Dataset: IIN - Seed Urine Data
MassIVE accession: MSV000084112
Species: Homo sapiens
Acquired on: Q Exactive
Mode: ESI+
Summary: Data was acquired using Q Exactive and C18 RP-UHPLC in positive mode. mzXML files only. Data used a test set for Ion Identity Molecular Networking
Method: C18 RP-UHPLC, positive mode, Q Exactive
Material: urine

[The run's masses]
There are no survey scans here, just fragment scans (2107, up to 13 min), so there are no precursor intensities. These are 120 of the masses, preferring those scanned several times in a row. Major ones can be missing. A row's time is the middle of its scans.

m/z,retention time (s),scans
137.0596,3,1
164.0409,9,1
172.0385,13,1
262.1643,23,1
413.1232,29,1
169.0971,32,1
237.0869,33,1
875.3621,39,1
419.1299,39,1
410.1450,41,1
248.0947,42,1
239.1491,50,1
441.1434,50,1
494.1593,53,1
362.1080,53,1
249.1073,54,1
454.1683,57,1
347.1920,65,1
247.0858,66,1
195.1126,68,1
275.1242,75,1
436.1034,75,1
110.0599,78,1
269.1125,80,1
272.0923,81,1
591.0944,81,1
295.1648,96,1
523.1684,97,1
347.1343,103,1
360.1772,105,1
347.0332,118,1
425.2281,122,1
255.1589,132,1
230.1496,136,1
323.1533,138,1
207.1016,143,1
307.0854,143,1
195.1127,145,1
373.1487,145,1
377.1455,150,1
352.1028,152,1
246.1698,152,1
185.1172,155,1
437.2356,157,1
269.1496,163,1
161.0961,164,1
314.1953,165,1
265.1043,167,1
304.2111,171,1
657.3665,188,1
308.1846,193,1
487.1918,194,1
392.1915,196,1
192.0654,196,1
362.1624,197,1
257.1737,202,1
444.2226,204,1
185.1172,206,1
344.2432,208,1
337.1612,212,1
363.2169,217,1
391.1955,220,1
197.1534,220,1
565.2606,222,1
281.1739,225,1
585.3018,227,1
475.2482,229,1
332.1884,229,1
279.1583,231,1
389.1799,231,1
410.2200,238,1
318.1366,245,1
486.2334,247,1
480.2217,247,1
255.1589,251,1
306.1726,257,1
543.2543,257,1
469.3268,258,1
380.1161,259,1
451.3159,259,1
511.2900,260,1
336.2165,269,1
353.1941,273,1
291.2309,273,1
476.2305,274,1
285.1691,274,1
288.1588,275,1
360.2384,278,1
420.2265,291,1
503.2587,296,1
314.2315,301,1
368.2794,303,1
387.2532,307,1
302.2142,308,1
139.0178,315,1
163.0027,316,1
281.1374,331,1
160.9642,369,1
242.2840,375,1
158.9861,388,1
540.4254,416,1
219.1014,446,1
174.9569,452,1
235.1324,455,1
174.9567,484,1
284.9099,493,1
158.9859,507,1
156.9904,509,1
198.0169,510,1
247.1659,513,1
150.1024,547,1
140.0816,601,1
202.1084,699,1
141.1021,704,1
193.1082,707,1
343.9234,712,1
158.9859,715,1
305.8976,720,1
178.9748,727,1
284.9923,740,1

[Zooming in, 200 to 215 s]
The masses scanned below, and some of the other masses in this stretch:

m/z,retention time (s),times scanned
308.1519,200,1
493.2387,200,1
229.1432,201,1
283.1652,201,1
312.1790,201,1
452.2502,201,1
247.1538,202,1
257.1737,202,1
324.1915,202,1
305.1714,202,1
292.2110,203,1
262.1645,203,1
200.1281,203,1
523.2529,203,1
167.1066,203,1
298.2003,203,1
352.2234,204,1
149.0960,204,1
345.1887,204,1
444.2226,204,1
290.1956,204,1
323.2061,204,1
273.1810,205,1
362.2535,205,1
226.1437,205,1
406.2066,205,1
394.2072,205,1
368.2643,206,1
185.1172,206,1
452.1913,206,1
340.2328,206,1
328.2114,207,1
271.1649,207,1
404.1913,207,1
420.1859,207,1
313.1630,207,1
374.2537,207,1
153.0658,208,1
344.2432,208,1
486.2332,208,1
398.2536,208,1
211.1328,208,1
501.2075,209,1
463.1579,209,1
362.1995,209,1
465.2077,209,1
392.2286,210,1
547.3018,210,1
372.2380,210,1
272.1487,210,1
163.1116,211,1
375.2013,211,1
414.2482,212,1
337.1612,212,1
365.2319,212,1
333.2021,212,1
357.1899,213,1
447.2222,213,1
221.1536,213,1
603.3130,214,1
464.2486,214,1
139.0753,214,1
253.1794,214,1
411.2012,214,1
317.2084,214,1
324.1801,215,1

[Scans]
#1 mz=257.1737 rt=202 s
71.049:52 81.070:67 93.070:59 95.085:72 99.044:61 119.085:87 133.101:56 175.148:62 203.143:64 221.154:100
Ion formula C14H25O4+; adduct and structure open. Estimated probability 1.00.
Assigned peaks: 221.154: C14H21O2+ (2 H2O lost); 203.143: C14H19O+ (3 H2O lost); 175.148: C13H19+; 133.101: C10H13+; 119.085: C9H11+; 99.044: C5H7O2+; 95.085: C7H11+; 93.070: C7H9+; 81.070: C6H9+; 71.049: C4H7O+

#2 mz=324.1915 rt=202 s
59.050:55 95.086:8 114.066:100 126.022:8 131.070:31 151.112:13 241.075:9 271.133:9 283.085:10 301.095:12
Ion formula C16H26N3O4+; adduct and structure open. This ion alone may not settle the call. Estimated probability 0.94.
Assigned peaks: 151.112: C10H15O+; 131.070: C6H11O3+; 114.066: C4H8N3O+; 95.086: C7H11+; 59.050: C3H7O+

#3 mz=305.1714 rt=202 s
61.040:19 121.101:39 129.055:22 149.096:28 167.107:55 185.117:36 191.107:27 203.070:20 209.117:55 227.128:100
Best ion formula, uncertain: C16H26NaO4+. This ion alone may not settle the call. Estimated probability 0.54.
Assigned peaks: 227.128: C12H19O4+ (C4H7Na lost); 209.117: C12H17O3+ (C4H9NaO lost); 191.107: C12H15O2+; 185.117: C10H17O3+; 167.107: C10H15O2+; 149.096: C10H13O+; 129.055: C6H9O3+; 121.101: C9H13+

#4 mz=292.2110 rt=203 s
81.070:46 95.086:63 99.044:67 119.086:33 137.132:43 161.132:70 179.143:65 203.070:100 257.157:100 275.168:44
Ion formula C14H30NO5+; adduct and structure open. A better scan would help confirm this. Estimated probability 0.94.
Assigned peaks: 179.143: C12H19O+; 161.132: C12H17+; 137.132: C10H17+; 119.086: C9H11+; 99.044: C5H7O2+; 95.086: C7H11+; 81.070: C6H9+

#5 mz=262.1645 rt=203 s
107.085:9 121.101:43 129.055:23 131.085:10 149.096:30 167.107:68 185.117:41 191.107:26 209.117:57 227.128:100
Level 3: related to the [M+NH4]+ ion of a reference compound, CCCCCCC(C(=O)O)C(O)CC(=O)O, with +C (+12.0000 Da). So [M+NH4]+ of C12H20O5. Treat the relationship as a lead only.
Assigned peaks: 227.128: C12H19O4+ (H2O + NH3 lost); 209.117: C12H17O3+ (2 H2O + NH3 lost); 191.107: C12H15O2+; 185.117: C10H17O3+ (C2H7NO2 lost); 167.107: C10H15O2+; 149.096: C10H13O+; 131.085: C10H11+; 121.101: C9H13+; 107.085: C8H11+

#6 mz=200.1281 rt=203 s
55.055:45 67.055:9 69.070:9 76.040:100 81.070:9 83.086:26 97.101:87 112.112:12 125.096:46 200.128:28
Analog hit: 3-hydroxynonanoyl glycine | CCCCCCC(O)CC(=O)NCC(=O)O | [M+H-H2O]+ | delta -14.0157 | -CH2. Ion formula C10H18NO3+. The scaffold is a hypothesis.
Assigned peaks: 200.128: C10H18NO3+ precursor; 125.096: C8H13O+ (C2H5NO2 lost); 97.101: C7H13+; 83.086: C6H11+; 81.070: C6H9+; 76.040: C2H6NO2+; 69.070: C5H9+; 67.055: C5H7+; 55.055: C4H7+

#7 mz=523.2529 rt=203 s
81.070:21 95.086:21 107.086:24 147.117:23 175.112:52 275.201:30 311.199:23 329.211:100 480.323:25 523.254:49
Likely formula C27H38O10 ([M+H]+, ion C27H39O10+). Estimated probability 0.89. Likely class: Steroids and steroid derivatives.
Assigned peaks: 523.254: C27H39O10+ precursor; 329.211: C21H29O3+; 311.199: C21H27O2+; 275.201: C18H27O2+; 175.112: C12H15O+; 147.117: C11H15+; 107.086: C8H11+; 95.086: C7H11+; 81.070: C6H9+

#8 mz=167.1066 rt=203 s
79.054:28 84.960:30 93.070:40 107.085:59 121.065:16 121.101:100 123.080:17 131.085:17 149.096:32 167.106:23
Ion formula C10H15O2+; adduct and structure open. Estimated probability 1.00.
Assigned peaks: 167.106: C10H15O2+ precursor; 149.096: C10H13O+ (H2O lost); 131.085: C10H11+ (2 H2O lost); 123.080: C8H11O+ (C2H4O lost); 121.101: C9H13+ (CH2O2 lost); 121.065: C8H9O+ (C2H6O lost); 107.085: C8H11+ (C2H4O2 lost); 93.070: C7H9+ (C3H6O2 lost); 79.054: C6H7+ (C4H8O2 lost)

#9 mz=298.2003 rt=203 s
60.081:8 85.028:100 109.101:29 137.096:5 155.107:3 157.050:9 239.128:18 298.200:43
Lipid: CAR 9:2 (C16H27NO4, [M+H]+).
Assigned peaks: 298.200: C16H28NO4+ precursor; 239.128: C13H19O4+ (C3H9N lost); 157.050: C7H9O4+; 137.096: C9H13O+; 109.101: C8H13+; 85.028: C4H5O2+; 60.081: C3H10N+

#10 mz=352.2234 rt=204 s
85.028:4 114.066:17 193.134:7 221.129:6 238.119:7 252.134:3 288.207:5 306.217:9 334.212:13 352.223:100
Best ion formula, uncertain: C18H30N3O4+. Estimated probability 0.76.
Assigned peaks: 352.223: C18H30N3O4+ precursor; 334.212: C18H28N3O3+ (H2O lost); 306.217: C17H28N3O2+ (CH2O2 lost); 288.207: C17H26N3O+ (CH2O2 + H2O lost); 252.134: C12H18N3O3+; 238.119: C11H16N3O3+; 221.129: C12H17N2O2+; 193.134: C11H17N2O+; 114.066: C4H8N3O+; 85.028: C4H5O2+

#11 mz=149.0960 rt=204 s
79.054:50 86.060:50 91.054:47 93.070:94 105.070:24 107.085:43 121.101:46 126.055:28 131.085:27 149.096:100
Ion formula C10H13O+; adduct and structure open. Estimated probability 1.00.
Assigned peaks: 149.096: C10H13O+ precursor; 131.085: C10H11+ (H2O lost); 121.101: C9H13+ (CO lost); 107.085: C8H11+ (C2H2O lost); 105.070: C8H9+ (C2H4O lost); 93.070: C7H9+ (C3H4O lost); 91.054: C7H7+ (C3H6O lost); 79.054: C6H7+ (C4H6O lost)

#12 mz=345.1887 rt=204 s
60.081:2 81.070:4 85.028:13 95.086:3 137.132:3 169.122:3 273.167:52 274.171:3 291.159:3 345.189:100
Likely formula C15H30O7 ([M+Na]+, ion C15H30NaO7+). Estimated probability 0.92. Likely class: Organooxygen compounds. This ion alone may not settle the call.
Assigned peaks: 345.189: C15H30NaO7+ precursor; 273.167: C12H26NaO5+ (C3H4O2 lost); 169.122: C10H17O2+; 137.132: C10H17+; 95.086: C7H11+; 85.028: C4H5O2+; 81.070: C6H9+

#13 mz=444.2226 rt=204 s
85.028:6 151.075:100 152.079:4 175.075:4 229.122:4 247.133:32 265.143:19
Likely formula C21H30O9 ([M+NH4]+, ion C21H34NO9+). Estimated probability 0.99.
Assigned peaks: 265.143: C15H21O4+; 247.133: C15H19O3+; 151.075: C9H11O2+; 85.028: C4H5O2+
Possible structures for C21H30O9 [M+NH4]+ (probability): 37% gamma-CEHC Glc, Cc1c(OC2OC(CO)C(O)C(O)C2O)cc2c(c1C)OC(C)(CCC(=O)O)CC2; 63% not listed

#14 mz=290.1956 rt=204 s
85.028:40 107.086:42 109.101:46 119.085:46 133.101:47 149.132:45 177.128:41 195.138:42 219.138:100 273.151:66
Best ion formula, uncertain: C14H28NO5+. A better scan would help confirm this. Estimated probability 0.75.
Assigned peaks: 219.138: C14H19O2+; 195.138: C12H19O2+; 177.128: C12H17O+; 149.132: C11H17+; 133.101: C10H13+; 119.085: C9H11+; 109.101: C8H13+; 107.086: C8H11+; 85.028: C4H5O2+

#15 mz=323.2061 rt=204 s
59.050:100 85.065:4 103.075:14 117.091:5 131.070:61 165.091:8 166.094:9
Appears at about the same time as scan 12, and together they fit one molecule, C15H30O7, as [M+Na]+ there and [M+H]+ here. The ion is then C15H31O7+.
Assigned peaks: 165.091: C10H13O2+; 131.070: C6H11O3+; 117.091: C6H13O2+; 103.075: C5H11O2+; 59.050: C3H7O+
Possible structures for C15H30O7 [M+H]+ (probability): 16% CC(O)COC(C)COC(C)COC(C)COC(C)C(=O)O (in silico); 3% CC(O)COC(C)COC(C)COC(C)COCCC(=O)O; 81% not listed

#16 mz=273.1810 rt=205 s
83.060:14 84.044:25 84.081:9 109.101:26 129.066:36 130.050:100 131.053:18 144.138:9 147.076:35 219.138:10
[M+H]+ of C13H24N2O4, probably N-octanoylglutamine, CCCCCCCC(=O)NC(CCC(N)=O)C(=O)O. Estimated probability 0.71. Likely class: Carboxylic acids and derivatives.
Assigned peaks: 147.076: C5H11N2O3+ from *NC(CCC(N)=O)C(=O)O; 144.138: C8H18NO+ from *NC(=O)CCCCCCC; 130.050: C5H8NO3+ from *C(CCC(N)=O)C(=O)O; 129.066: C5H9N2O2+; 109.101: C8H13+; 84.081: C5H10N+; 84.044: C4H6NO+; 83.060: C4H7N2+
Possible structures for C13H24N2O4 [M+H]+ (probability): 71% N-octanoylglutamine, CCCCCCCC(=O)NC(CCC(N)=O)C(=O)O; 29% not listed

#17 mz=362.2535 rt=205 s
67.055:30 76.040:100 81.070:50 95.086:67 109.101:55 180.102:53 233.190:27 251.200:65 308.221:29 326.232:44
Likely formula C18H35NO6 ([M+H]+, ion C18H36NO6+). Estimated probability 0.98. Likely class: Carboxylic acids and derivatives.
Assigned peaks: 326.232: C18H32NO4+ (2 H2O lost); 308.221: C18H30NO3+ (3 H2O lost); 251.200: C16H27O2+; 233.190: C16H25O+; 180.102: C10H14NO2+; 109.101: C8H13+; 95.086: C7H11+; 81.070: C6H9+; 76.040: C2H6NO2+; 67.055: C5H7+
Possible structures for C18H35NO6 [M+H]+ (probability): 16% O=C(O)CNC(=O)CCCCCCCC(O)C(O)CCCCCCO (in silico); 84% not listed

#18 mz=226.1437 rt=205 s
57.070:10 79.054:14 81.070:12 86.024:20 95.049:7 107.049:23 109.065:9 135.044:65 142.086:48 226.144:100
Ion formula C12H20NO3+; adduct and structure open. Estimated probability 0.99.
Assigned peaks: 226.144: C12H20NO3+ precursor; 142.086: C7H12NO2+ (C5H8O lost); 109.065: C7H9O+; 107.049: C7H7O+; 95.049: C6H7O+; 86.024: C3H4NO2+; 81.070: C6H9+; 79.054: C6H7+; 57.070: C4H9+

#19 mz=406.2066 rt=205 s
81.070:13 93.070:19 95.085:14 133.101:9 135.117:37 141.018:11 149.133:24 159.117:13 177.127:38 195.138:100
Likely formula C18H28O9 ([M+NH4]+, ion C18H32NO9+). Estimated probability 0.95.
Assigned peaks: 195.138: C12H19O2+; 177.127: C12H17O+; 159.117: C12H15+; 149.133: C11H17+; 141.018: C6H5O4+; 135.117: C10H15+; 133.101: C10H13+; 95.085: C7H11+; 93.070: C7H9+; 81.070: C6H9+

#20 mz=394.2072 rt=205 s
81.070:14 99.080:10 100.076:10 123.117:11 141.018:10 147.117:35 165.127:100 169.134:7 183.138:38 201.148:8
Likely formula C17H28O9 ([M+NH4]+, ion C17H32NO9+). Estimated probability 0.98.
Assigned peaks: 201.148: C11H21O3+; 183.138: C11H19O2+; 165.127: C11H17O+; 147.117: C11H15+; 141.018: C6H5O4+; 123.117: C9H15+; 99.080: C6H11O+; 81.070: C6H9+

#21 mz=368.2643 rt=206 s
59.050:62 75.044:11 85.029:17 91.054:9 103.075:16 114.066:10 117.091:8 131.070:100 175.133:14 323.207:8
Candidate ion formulas, none certain: C17H38NO7+ 0.58. Assuming C17H38NO7+: fragments: 323.207 C15H31O7+, 175.133 C9H19O3+, 131.070 C6H11O3+, 117.091 C6H13O2+, 103.075 C5H11O2+, 91.054 C7H7+, 85.029 C4H5O2+, 75.044 C3H7O2+, 59.050 C3H7O+.

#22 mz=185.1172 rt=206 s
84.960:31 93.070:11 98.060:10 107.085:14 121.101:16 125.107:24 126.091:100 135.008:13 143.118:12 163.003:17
Best ion formula, uncertain: C10H17O3+. Much of the strong signal is not assigned to this ion.

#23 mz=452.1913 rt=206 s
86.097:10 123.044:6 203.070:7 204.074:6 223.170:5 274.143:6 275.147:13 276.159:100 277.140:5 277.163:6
Likely formula C22H29NO9 ([M+H]+, ion C22H30NO9+). Estimated probability 0.80.
Assigned peaks: 276.159: C16H22NO3+; 274.143: C16H20NO3+; 223.170: C14H23O2+; 203.070: C12H11O3+; 123.044: C7H7O2+; 86.097: C5H12N+

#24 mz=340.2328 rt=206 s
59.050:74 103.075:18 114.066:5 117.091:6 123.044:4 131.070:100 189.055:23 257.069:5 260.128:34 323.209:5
Appears at about the same time as scan 12, and together they fit one molecule, C15H30O7, as [M+Na]+ there and [M+NH4]+ here. The ion is then C15H34NO7+.
Assigned peaks: 131.070: C6H11O3+; 123.044: C7H7O2+; 117.091: C6H13O2+; 103.075: C5H11O2+; 59.050: C3H7O+
Possible structures for C15H30O7 [M+NH4]+ (probability): 13% CC(O)COC(C)COC(C)COC(C)COC(C)C(=O)O (in silico); 87% not listed

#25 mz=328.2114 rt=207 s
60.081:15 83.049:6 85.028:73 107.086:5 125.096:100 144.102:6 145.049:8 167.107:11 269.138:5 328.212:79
[M+H]+ of CAR 10:2;O, C17H29NO5 (rule-based lipid annotation). Only the carbons, unsaturation and extra oxygens of the chain are known.
Assigned peaks: 328.212: C17H30NO5+ precursor; 269.138: C14H21O5+ (C3H9N lost); 167.107: C10H15O2+; 145.049: C6H9O4+; 144.102: C7H14NO2+; 125.096: C8H13O+; 107.086: C8H11+; 85.028: C4H5O2+; 83.049: C5H7O+; 60.081: C3H10N+

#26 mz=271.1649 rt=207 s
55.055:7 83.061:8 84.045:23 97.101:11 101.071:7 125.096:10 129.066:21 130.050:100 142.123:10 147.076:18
Likely formula C13H22N2O4 ([M+H]+, ion C13H23N2O4+). Estimated probability 0.90. Likely class: Carboxylic acids and derivatives.
Assigned peaks: 147.076: C5H11N2O3+; 142.123: C8H16NO+; 130.050: C5H8NO3+; 129.066: C5H9N2O2+; 125.096: C8H13O+; 101.071: C4H9N2O+; 97.101: C7H13+; 84.045: C4H6NO+; 83.061: C4H7N2+; 55.055: C4H7+

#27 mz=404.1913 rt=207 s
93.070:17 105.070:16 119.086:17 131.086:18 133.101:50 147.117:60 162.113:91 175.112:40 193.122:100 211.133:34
Ion formula C18H30NO9+; adduct and structure open. Estimated probability 0.99.
Assigned peaks: 211.133: C12H19O3+; 193.122: C12H17O2+; 175.112: C12H15O+; 162.113: C7H16NO3+; 147.117: C11H15+; 133.101: C10H13+; 131.086: C10H11+; 119.086: C9H11+; 105.070: C8H9+; 93.070: C7H9+

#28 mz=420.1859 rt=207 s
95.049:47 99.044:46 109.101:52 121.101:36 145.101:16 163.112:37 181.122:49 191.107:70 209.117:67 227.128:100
Likely formula C18H26O10 ([M+NH4]+, ion C18H30NO10+). Estimated probability 0.98.
Assigned peaks: 227.128: C12H19O4+; 209.117: C12H17O3+; 191.107: C12H15O2+; 181.122: C11H17O2+; 163.112: C11H15O+; 145.101: C11H13+; 121.101: C9H13+; 109.101: C8H13+; 99.044: C5H7O2+; 95.049: C6H7O+

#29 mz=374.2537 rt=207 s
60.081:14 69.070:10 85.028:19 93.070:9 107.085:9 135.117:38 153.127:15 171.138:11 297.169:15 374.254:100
Fragments are those of a acylcarnitine. Mass fits CAR 12:1;O2, C19H35NO6, as [M+H]+.
Assigned peaks: 374.254: C19H36NO6+ precursor; 297.169: C16H25O5+; 171.138: C10H19O2+; 153.127: C10H17O+; 135.117: C10H15+; 107.085: C8H11+; 93.070: C7H9+; 85.028: C4H5O2+; 69.070: C5H9+; 60.081: C3H10N+

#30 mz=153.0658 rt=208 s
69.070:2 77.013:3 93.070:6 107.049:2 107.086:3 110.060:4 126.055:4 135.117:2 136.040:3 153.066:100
Ion formula C7H9N2O2+; adduct and structure open. A better scan would help confirm this. Estimated probability 0.98.
Assigned peaks: 153.066: C7H9N2O2+ precursor; 136.040: C7H6NO2+ (NH3 lost); 126.055: C6H8NO2+ (HCN lost); 110.060: C6H8NO+ (HNCO lost); 77.013: C4HN2+ (C3H8O2 lost); 69.070: C5H9+ (C2N2O2 lost)

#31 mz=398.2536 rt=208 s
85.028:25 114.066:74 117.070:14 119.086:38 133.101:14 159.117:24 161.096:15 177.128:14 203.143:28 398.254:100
Likely formula C21H35NO6 ([M+H]+, ion C21H36NO6+). Estimated probability 0.84.
Assigned peaks: 398.254: C21H36NO6+ precursor; 203.143: C14H19O+; 177.128: C12H17O+; 161.096: C11H13O+; 159.117: C12H15+; 133.101: C10H13+; 119.086: C9H11+; 117.070: C9H9+; 85.028: C4H5O2+

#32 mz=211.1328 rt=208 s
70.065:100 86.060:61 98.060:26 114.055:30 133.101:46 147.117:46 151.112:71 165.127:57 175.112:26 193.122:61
Losses from the precursor: H2O to 193.122, CH2O2 to 165.127, C2H4O2 to 151.112, CH2O2 + H2O to 147.117. Small ions: 165.127 C11H17O+, 151.112 C10H15O+, 147.117 C11H15+, 133.101 C10H13+.

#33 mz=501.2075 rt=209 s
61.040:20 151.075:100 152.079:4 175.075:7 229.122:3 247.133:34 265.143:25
Candidate ion formulas, none certain: C22H33N2O11+ 0.43.

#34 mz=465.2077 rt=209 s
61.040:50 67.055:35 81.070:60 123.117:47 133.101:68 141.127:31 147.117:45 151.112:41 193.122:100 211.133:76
Candidate ion formulas, none certain: C19H33N2O11+ 0.74. Top candidate: [M+H]+ of C19H32N2O11. Assuming C19H33N2O11+: fragment formulas: 211.133 C12H19O3+, 193.122 C12H17O2+, 151.112 C10H15O+, 147.117 C11H15+, 141.127 C9H17O+, 133.101 C10H13+, 123.117 C9H15+, 81.070 C6H9+, 67.055 C5H7+.

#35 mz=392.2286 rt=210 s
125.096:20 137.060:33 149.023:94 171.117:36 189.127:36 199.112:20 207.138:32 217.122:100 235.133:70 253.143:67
Small ions: 171.117 C13H15+, 125.096 C8H13O+.

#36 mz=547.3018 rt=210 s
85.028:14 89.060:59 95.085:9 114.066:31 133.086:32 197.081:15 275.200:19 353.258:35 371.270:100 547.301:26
Best ion formula, uncertain: C29H43N2O8+. Estimated probability 0.57.
Assigned peaks: 547.301: C29H43N2O8+ precursor; 371.270: C23H35N2O2+; 353.258: C23H33N2O+; 275.200: C18H27O2+; 197.081: C10H13O4+; 95.085: C7H11+; 85.028: C4H5O2+

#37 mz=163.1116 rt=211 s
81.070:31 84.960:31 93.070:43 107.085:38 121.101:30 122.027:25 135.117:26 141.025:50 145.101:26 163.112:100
Losses from the precursor: H2O to 145.101, CO to 135.117, C2H2O to 121.101. Small ions: 145.101 C11H13+, 135.117 C10H15+, 121.101 C9H13+, 107.085 C8H11+, 93.070 C7H9+, 81.070 C6H9+.

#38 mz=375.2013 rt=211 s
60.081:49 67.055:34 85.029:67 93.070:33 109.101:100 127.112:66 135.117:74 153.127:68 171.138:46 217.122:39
Best ion formula, uncertain: C18H31O8+. Estimated probability 0.86.
Assigned peaks: 171.138: C10H19O2+; 153.127: C10H17O+; 135.117: C10H15+; 127.112: C8H15O+; 109.101: C8H13+; 93.070: C7H9+; 85.029: C4H5O2+; 67.055: C5H7+

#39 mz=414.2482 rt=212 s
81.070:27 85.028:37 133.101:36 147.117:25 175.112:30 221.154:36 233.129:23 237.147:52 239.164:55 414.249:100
Ion formula C21H36NO7+; adduct and structure open. Estimated probability 0.93.
Assigned peaks: 414.249: C21H36NO7+ precursor; 239.164: C14H23O3+; 237.147: C14H21O3+; 221.154: C14H21O2+; 175.112: C12H15O+; 147.117: C11H15+; 133.101: C10H13+; 85.028: C4H5O2+; 81.070: C6H9+

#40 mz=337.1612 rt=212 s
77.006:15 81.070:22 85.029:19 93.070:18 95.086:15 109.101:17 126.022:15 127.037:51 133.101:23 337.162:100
Best ion formula, uncertain: C16H26NaO6+. The call may need more than this one scan. Estimated probability 0.59.
Assigned peaks: 337.162: C16H26NaO6+ precursor; 133.101: C10H13+; 127.037: C4H8NaO3+; 109.101: C8H13+; 95.086: C7H11+; 93.070: C7H9+; 85.029: C4H5O2+; 81.070: C6H9+

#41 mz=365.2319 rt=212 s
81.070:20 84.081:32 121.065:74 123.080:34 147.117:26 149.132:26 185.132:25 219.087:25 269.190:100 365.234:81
Small ions: 149.132 C11H17+, 147.117 C11H15+, 123.080 C8H11O+, 121.065 C8H9O+, 84.081 C5H10N+, 81.070 C6H9+. Possible markers: 84.081 (lysine or pipecolate immonium).

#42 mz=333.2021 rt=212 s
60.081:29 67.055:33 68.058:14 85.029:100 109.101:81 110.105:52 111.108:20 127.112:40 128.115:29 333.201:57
Best ion formula, uncertain: C15H29N2O6+. Estimated probability 0.67.
Assigned peaks: 333.201: C15H29N2O6+ precursor; 127.112: C8H15O+; 109.101: C8H13+; 85.029: C4H5O2+; 67.055: C5H7+; 60.081: C3H10N+

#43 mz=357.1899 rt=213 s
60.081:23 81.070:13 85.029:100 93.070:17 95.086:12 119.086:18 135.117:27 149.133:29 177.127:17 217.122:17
Best ion formula, uncertain: C18H29O7+. Estimated probability 0.59.
Assigned peaks: 177.127: C12H17O+; 149.133: C11H17+; 135.117: C10H15+; 119.086: C9H11+; 95.086: C7H11+; 93.070: C7H9+; 85.029: C4H5O2+; 81.070: C6H9+
Possible structures for C18H28O7 [M+H]+ (probability): 31% C=CC1(C)CCCC(C)=C1CC(=O)OC1OC(CO)C(O)C(O)C1O; 6% CC12CC=CC3C1CC(O)C2(C)C3OC1OC(CO)C(O)C(O)C1O; 63% not listed

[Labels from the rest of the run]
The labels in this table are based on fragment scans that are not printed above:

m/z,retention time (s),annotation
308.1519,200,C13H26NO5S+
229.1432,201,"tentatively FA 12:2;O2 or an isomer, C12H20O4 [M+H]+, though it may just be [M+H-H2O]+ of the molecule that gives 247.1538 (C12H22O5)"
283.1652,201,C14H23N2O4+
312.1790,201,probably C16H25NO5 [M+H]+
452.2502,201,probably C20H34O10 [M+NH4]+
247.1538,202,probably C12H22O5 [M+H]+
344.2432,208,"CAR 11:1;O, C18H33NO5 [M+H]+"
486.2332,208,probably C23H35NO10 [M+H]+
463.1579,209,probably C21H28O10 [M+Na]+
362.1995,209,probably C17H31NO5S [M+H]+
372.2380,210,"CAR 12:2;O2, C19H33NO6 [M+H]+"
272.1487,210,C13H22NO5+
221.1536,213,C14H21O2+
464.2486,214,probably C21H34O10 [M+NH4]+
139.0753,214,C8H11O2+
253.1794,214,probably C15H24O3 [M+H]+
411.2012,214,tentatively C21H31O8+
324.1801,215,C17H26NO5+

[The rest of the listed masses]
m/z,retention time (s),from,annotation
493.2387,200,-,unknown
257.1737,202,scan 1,C14H25O4+
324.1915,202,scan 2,probably C16H26N3O4+
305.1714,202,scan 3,tentatively C16H26NaO4+
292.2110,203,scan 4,probably C14H30NO5+
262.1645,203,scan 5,probably C12H20O5 [M+NH4]+
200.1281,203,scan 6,C10H18NO3+
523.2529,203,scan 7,probably C27H38O10 [M+H]+
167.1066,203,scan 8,C10H15O2+
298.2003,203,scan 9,"CAR 9:2, C16H27NO4 [M+H]+"
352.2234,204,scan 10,tentatively C18H30N3O4+
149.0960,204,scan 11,C10H13O+
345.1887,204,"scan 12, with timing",probably [M+Na]+ of the molecule that gives 323.2061 (C15H30O7)
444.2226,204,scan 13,probably C21H30O9 [M+NH4]+
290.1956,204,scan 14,tentatively C14H28NO5+
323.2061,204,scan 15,probably C15H30O7 [M+H]+
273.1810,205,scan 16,"likely N-octanoylglutamine, C13H24N2O4 [M+H]+"
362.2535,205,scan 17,probably C18H35NO6 [M+H]+
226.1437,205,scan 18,C12H20NO3+
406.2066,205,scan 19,probably C18H28O9 [M+NH4]+
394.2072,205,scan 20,probably C17H28O9 [M+NH4]+
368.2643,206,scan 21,unknown
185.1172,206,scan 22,tentatively C10H17O3+ (the spectrum may be mixed)
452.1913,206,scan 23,probably C22H29NO9 [M+H]+
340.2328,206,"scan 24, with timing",probably [M+NH4]+ of the molecule that gives 323.2061 (C15H30O7)
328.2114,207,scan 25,"CAR 10:2;O, C17H29NO5 [M+H]+"
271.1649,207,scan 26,probably C13H22N2O4 [M+H]+
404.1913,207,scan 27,C18H30NO9+
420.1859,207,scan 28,probably C18H26O10 [M+NH4]+
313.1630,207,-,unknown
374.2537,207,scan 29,"CAR 12:1;O2, C19H35NO6 [M+H]+"
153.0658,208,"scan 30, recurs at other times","probably C7H9N2O2+ (perhaps background, or a peak's tail)"
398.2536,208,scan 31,probably C21H35NO6 [M+H]+
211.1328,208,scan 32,unknown
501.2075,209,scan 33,unknown
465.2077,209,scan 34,unknown
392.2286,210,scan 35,unknown
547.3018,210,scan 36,tentatively C29H43N2O8+
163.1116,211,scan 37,unknown
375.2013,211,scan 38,tentatively C18H31O8+
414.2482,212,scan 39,C21H36NO7+
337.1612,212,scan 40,tentatively C16H26NaO6+
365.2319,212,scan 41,unknown
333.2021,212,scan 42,tentatively C15H29N2O6+
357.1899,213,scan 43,tentatively C18H29O7+
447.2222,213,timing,probably [M+H]+ of the molecule that gives 464.2486 (C21H34O10)
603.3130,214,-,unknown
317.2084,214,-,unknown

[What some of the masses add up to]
- At 204 s, 3 masses probably come from one molecule, C15H30O7: 323.2061 [M+H]+, 345.1887 [M+Na]+ and 340.2328 [M+NH4]+.
- At 214 s, 2 masses probably come from one molecule, C21H34O10: 464.2486 [M+NH4]+ and 447.2222 [M+H]+.